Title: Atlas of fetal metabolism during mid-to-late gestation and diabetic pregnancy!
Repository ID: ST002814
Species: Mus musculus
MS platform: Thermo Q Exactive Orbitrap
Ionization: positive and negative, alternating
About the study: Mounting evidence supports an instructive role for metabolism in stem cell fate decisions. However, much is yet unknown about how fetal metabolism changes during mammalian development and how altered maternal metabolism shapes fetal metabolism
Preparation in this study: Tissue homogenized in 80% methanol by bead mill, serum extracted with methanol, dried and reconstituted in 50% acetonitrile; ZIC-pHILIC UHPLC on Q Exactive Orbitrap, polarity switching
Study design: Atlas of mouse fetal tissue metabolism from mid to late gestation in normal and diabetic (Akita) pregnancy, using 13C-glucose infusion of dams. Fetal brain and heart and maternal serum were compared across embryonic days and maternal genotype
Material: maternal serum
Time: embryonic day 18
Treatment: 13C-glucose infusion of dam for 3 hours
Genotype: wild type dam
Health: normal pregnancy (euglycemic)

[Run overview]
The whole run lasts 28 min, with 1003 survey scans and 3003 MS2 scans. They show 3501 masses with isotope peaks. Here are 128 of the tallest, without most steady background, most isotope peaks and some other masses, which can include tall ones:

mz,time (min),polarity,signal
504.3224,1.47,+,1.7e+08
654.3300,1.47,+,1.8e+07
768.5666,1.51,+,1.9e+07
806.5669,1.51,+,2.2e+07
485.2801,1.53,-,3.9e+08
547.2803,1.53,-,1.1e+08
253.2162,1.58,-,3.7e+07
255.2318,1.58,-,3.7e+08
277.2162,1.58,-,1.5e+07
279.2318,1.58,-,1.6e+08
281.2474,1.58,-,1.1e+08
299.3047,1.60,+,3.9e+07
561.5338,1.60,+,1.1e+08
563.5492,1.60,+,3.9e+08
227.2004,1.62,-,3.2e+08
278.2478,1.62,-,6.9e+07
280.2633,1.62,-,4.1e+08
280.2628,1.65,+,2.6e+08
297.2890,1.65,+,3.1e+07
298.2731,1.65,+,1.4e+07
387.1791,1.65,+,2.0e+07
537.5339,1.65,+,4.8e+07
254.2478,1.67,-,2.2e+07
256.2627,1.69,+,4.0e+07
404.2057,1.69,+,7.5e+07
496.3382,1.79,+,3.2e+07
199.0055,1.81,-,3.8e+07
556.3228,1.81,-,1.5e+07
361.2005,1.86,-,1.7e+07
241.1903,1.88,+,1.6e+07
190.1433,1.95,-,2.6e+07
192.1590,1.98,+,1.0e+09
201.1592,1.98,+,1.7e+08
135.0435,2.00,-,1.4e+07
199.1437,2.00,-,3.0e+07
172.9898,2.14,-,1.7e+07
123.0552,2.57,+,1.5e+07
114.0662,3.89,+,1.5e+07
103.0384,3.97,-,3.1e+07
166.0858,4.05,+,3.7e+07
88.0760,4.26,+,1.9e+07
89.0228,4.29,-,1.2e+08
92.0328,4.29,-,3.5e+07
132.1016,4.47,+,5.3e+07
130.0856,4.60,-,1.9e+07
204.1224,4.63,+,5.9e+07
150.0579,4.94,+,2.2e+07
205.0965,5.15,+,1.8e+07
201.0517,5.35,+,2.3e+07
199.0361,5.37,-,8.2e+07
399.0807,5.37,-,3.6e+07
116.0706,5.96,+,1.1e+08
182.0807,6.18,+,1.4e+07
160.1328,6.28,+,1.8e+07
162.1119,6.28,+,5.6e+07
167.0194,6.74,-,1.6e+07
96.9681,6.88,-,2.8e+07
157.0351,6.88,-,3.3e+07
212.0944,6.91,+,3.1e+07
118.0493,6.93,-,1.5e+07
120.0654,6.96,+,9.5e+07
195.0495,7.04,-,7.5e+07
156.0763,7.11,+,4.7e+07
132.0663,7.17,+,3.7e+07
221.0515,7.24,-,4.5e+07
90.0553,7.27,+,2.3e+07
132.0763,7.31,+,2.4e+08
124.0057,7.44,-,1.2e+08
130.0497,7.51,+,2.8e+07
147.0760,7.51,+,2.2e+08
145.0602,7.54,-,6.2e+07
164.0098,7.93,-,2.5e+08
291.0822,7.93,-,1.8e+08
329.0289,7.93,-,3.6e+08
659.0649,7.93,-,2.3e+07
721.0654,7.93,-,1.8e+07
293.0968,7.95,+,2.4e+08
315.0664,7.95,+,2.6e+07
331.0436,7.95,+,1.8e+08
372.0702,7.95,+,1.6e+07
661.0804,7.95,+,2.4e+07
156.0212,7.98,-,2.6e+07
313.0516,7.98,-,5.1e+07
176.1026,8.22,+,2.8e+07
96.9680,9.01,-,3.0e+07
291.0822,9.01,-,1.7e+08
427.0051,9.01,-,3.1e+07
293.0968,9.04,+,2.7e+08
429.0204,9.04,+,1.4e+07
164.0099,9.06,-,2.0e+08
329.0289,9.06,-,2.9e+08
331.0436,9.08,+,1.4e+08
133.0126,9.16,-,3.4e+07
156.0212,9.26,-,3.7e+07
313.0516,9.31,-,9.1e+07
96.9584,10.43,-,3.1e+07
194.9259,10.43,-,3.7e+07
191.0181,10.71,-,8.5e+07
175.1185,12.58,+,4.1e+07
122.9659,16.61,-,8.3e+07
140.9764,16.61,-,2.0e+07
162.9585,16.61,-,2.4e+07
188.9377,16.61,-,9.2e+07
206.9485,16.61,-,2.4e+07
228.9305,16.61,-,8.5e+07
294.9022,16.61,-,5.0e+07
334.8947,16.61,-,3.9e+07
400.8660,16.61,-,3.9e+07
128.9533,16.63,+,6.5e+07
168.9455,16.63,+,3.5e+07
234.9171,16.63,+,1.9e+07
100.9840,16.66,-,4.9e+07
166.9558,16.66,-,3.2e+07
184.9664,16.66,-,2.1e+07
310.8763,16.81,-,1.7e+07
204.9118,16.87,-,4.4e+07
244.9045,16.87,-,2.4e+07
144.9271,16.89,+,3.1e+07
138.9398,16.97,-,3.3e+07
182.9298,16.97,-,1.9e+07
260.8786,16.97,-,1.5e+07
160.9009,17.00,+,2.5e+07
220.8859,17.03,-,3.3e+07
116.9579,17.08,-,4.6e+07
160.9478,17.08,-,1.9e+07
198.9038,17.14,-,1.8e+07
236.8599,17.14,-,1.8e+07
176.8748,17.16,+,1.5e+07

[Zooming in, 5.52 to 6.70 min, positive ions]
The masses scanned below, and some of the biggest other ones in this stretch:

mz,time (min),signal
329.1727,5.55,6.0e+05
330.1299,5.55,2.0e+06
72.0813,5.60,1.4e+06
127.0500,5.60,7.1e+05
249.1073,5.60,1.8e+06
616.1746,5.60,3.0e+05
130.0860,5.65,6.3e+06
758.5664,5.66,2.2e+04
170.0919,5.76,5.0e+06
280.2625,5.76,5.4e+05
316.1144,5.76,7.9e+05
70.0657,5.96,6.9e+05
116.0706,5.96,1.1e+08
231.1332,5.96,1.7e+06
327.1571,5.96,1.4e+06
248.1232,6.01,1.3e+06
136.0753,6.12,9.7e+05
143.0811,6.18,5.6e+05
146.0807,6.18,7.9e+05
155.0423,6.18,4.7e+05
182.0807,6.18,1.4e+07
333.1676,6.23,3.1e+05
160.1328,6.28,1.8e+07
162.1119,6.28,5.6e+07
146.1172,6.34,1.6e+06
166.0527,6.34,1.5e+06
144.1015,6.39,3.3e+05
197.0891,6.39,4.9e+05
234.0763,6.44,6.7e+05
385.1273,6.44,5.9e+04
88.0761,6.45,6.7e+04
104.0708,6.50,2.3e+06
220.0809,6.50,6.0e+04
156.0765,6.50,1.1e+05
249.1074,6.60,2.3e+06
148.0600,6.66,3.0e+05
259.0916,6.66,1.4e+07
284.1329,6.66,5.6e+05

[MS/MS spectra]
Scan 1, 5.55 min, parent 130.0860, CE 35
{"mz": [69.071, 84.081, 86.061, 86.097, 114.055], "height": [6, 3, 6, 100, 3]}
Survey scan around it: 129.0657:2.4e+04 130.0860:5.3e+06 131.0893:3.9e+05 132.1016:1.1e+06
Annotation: The ion is C6H12NO2+. Confidence 1.00.

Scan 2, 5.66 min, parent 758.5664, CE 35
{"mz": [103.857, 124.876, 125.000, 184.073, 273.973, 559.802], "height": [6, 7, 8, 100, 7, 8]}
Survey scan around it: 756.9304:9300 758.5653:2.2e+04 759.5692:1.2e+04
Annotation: phosphatidylcholine; PC 34:2; C42H80NO8P; [M+H]+.

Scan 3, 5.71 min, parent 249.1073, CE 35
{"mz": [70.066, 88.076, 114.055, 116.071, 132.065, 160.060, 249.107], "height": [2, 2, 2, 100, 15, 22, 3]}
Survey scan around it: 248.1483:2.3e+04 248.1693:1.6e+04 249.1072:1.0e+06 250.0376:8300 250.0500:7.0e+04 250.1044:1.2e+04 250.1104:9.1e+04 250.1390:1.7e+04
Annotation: Assigned ions: 160.060 C6H10NO4+, 132.065 C5H10NO3+, 116.071 C5H10NO2+. C9H17N2O6+; most likely C9H16N2O6 as [M+H]+. No structure assigned. Confidence 1.00.
Structure candidates for C9H16N2O6 [M+H]+, most likely first:
  2-[2-[bis(carboxymethyl)amino]ethyl-methylamino]acetic acid, CN(CCN(CC(=O)O)CC(=O)O)CC(=O)O: 49%
  CC(NCCN(CC(=O)O)CC(=O)O)C(=O)O (in silico): 6%
  none of these: 45%

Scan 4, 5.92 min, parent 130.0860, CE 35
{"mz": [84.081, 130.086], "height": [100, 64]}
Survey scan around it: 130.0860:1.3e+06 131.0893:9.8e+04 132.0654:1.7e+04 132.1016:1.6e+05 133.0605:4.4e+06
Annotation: C6H12NO2+; most likely C6H11NO2 as [M+H]+. No structure assigned. Confidence 0.98.
Structure candidates for C6H11NO2 [M+H]+, most likely first:
  Pipecolic acid, O=C(O)C1CCCCN1: 31%
  none of these: 69%

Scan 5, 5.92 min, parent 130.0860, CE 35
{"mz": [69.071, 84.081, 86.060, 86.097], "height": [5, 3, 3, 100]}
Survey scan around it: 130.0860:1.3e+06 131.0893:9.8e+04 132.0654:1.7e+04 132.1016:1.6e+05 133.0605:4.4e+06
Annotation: Fragments: 86.097 C5H12N+, 69.071 C5H9+. The ion is C6H12NO2+. Confidence 1.00.

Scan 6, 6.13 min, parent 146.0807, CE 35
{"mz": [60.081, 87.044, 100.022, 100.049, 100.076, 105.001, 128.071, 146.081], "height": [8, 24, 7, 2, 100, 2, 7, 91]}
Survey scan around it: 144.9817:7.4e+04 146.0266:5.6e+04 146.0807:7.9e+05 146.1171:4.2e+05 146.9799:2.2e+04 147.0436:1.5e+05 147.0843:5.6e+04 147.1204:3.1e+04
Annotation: Assigned product ions: 100.076 C5H10NO+, 87.044 C4H7O2+, 60.081 C3H10N+. C6H12NO3+; most likely C6H11NO3 as [M+H]+. No structure assigned. Confidence 0.97.
Structure candidates for C6H11NO3 [M+H]+, most likely first:
  CN1CC(O)CC1C(=O)O: 11%
  O=C(O)C1CCC(O)CN1: 3%
  none of these: 86%

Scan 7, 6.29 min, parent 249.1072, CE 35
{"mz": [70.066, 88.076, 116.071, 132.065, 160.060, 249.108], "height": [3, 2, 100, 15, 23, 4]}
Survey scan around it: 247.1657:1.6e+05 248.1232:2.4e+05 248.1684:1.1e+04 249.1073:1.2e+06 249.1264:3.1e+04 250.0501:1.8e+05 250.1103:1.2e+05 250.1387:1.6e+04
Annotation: Fragments: 160.060 C6H10NO4+, 132.065 C5H10NO3+, 116.071 C5H10NO2+. C9H17N2O6+; most likely C9H16N2O6 as [M+H]+. No structure assigned. Confidence 0.99.
Structure candidates for C9H16N2O6 [M+H]+, most likely first:
  2-[2-[bis(carboxymethyl)amino]ethyl-methylamino]acetic acid, CN(CCN(CC(=O)O)CC(=O)O)CC(=O)O: 49%
  CC(NCCN(CC(=O)O)CC(=O)O)C(=O)O (in silico): 6%
  none of these: 45%

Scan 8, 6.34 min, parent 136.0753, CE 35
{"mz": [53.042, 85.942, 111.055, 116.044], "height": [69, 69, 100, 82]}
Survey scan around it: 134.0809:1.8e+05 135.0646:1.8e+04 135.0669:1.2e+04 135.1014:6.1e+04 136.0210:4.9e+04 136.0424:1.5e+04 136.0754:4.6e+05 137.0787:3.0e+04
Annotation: Best ion formula, uncertain: C8H10NO+. Much of the strong signal is not assigned to this ion.

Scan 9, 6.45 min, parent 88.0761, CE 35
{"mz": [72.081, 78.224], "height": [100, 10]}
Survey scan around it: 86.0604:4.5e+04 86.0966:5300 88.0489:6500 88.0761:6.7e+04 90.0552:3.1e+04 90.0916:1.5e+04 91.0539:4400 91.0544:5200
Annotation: The ion is C4H10NO+. This scan alone may not settle the call.

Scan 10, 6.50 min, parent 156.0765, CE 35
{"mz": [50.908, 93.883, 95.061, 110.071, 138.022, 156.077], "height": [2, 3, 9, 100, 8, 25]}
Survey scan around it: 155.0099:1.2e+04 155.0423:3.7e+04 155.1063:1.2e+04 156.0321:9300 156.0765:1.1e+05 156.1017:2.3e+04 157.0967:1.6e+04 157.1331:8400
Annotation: [M+H]+ of C6H9N3O2; best candidate, uncertain: histidine, NC(Cc1c[nH]cn1)C(=O)O. Confidence 0.53.
Structure candidates for C6H9N3O2 [M+H]+, most likely first:
  histidine, NC(Cc1c[nH]cn1)C(=O)O: 53%
  none of these: 47%

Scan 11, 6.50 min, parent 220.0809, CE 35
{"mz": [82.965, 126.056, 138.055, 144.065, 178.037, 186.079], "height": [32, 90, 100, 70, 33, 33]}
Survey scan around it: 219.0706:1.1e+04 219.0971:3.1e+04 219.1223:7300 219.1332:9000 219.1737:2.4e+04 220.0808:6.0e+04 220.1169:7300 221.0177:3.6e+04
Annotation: Peaks explained: 144.065 C6H10NO3+, 138.055 C7H8NO2+, 126.056 C6H8NO2+. The ion is C8H14NO6+. Confidence 0.97.
Structure candidates for C8H15NO7 [M+H-H2O]+, most likely first:
  CC(=O)NC1C(OO)OC(CO)C(O)C1O: 11%
  CC(=O)NC1C(O)OC(CO)C(O)C1OO (in silico): 3%
  none of these: 86%

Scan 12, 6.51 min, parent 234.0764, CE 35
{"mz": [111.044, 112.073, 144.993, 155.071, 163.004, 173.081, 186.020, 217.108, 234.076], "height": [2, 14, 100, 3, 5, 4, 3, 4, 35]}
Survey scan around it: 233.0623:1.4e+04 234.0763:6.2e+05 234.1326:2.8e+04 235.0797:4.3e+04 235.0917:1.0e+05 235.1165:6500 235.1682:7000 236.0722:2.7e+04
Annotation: [M+Na]+ of C7H17NO4S; best candidate, uncertain: C[N+](C)(CCO)CCCS(=O)(=O)[O-]. Confidence 0.59. Likely class: Organic sulfonic acids and derivatives.
Structure candidates for C7H17NO4S [M+Na]+, most likely first:
  C[N+](C)(CCO)CCCS(=O)(=O)[O-]: 59%
  none of these: 41%

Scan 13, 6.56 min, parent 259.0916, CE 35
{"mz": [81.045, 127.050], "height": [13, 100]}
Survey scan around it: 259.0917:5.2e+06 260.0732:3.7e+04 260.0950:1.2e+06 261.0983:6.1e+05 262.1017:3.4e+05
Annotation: Fragment formulas: 127.050 C5H7N2O2+, 81.045 C4H5N2+. C10H15N2O6+; most likely C10H14N2O6 as [M+H]+. No structure assigned. Confidence 0.97.
Structure candidates for C10H14N2O6 [M+H]+, most likely first:
  Imidazoleacetic acid riboside, O=C(O)Cc1cn(C2OC(CO)C(O)C2O)cn1: 45%
  none of these: 55%

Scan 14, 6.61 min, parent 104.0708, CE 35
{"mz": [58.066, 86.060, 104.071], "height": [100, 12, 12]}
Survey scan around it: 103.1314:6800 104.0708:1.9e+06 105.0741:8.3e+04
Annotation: Peaks explained: 86.060 C4H8NO+, 58.066 C3H8N+. [M+H]+ of C4H9NO2, probably 3-aminoisobutanoic acid, CC(CN)C(=O)O. Confidence 0.70.
Structure candidates for C4H9NO2 [M+H]+, most likely first:
  3-aminoisobutanoic acid, CC(CN)C(=O)O: 70%
  none of these: 30%

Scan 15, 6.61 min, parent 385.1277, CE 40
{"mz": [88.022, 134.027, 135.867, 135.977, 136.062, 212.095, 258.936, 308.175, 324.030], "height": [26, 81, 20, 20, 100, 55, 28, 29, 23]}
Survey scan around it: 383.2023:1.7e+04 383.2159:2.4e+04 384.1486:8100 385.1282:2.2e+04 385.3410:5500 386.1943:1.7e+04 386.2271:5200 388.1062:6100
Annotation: Assigned ions: 136.062 C5H6N5+, 134.027 C4H8NO2S+, 88.022 C3H6NS+. [M+H]+ of C14H20N6O5S; best candidate, uncertain: S-adenosylhomocysteine, Nc1ncnc2c1ncn2C1OC(CSCCC(N)C(=O)O)C(O)C1O. Confidence 0.62.
Structure candidates for C14H20N6O5S [M+H]+, most likely first:
  S-adenosylhomocysteine, Nc1ncnc2c1ncn2C1OC(CSCCC(N)C(=O)O)C(O)C1O: 62%
  CNC(CSCC1OC(n2cnc3c(N)ncnc32)C(O)C1O)C(=O)O (in silico): 3%
  none of these: 35%

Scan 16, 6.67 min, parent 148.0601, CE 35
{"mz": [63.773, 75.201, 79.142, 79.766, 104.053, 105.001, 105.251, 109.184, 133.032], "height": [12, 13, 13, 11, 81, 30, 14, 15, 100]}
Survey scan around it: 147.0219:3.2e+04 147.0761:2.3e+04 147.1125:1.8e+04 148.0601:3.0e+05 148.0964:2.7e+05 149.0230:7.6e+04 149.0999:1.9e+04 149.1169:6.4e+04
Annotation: Best ion formula, uncertain: C5H10NO4+. Much of the strong signal is not assigned to this ion.

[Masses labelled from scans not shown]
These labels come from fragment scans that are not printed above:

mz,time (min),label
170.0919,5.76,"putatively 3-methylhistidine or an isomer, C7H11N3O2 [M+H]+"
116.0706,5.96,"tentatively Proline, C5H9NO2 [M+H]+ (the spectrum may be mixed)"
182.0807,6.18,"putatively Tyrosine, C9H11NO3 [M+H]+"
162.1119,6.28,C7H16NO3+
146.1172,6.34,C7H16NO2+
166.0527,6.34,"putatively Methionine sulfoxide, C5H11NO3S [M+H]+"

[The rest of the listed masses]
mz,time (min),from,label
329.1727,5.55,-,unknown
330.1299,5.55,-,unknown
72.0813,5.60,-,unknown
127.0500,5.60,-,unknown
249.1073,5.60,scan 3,probably C9H16N2O6 [M+H]+
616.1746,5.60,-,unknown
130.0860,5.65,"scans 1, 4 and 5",probably C6H11NO2 [M+H]+
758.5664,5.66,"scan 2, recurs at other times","PC 34:2, C42H80NO8P [M+H]+ (perhaps background, or a peak's tail)"
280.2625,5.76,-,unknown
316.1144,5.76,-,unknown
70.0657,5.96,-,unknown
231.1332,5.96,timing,probably [2M+H]+ of the molecule that gives 116.0706 (tentatively Proline)
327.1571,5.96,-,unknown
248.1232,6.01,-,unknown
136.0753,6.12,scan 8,tentatively C8H10NO+ (the spectrum may be mixed)
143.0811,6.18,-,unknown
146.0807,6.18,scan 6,probably C6H11NO3 [M+H]+
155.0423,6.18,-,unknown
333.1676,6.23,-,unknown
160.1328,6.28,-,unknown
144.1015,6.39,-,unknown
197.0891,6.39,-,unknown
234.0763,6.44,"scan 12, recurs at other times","tentatively C[N+](C)(CCO)CCCS(=O)(=O)[O-], C7H17NO4S [M+Na]+, usually a lab contaminant (perhaps background, or a peak's tail)"
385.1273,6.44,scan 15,"tentatively S-adenosylhomocysteine, C14H20N6O5S [M+H]+"
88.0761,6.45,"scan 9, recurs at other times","probably C4H10NO+ (perhaps background, or a peak's tail)"
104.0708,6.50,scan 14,"likely 3-aminoisobutanoic acid, C4H9NO2 [M+H]+"
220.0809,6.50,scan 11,C8H14NO6+
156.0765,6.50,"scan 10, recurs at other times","tentatively histidine, C6H9N3O2 [M+H]+ (perhaps background, or a peak's tail)"
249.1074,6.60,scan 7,probably C9H16N2O6 [M+H]+
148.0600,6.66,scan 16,tentatively C5H10NO4+ (the spectrum may be mixed)
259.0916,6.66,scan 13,probably C10H14N2O6 [M+H]+
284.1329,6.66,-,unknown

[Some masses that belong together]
- At 5.96 min, 2 masses probably come from one molecule, tentatively Proline (C5H9NO2): 116.0706 [M+H]+ and 231.1332 [2M+H]+.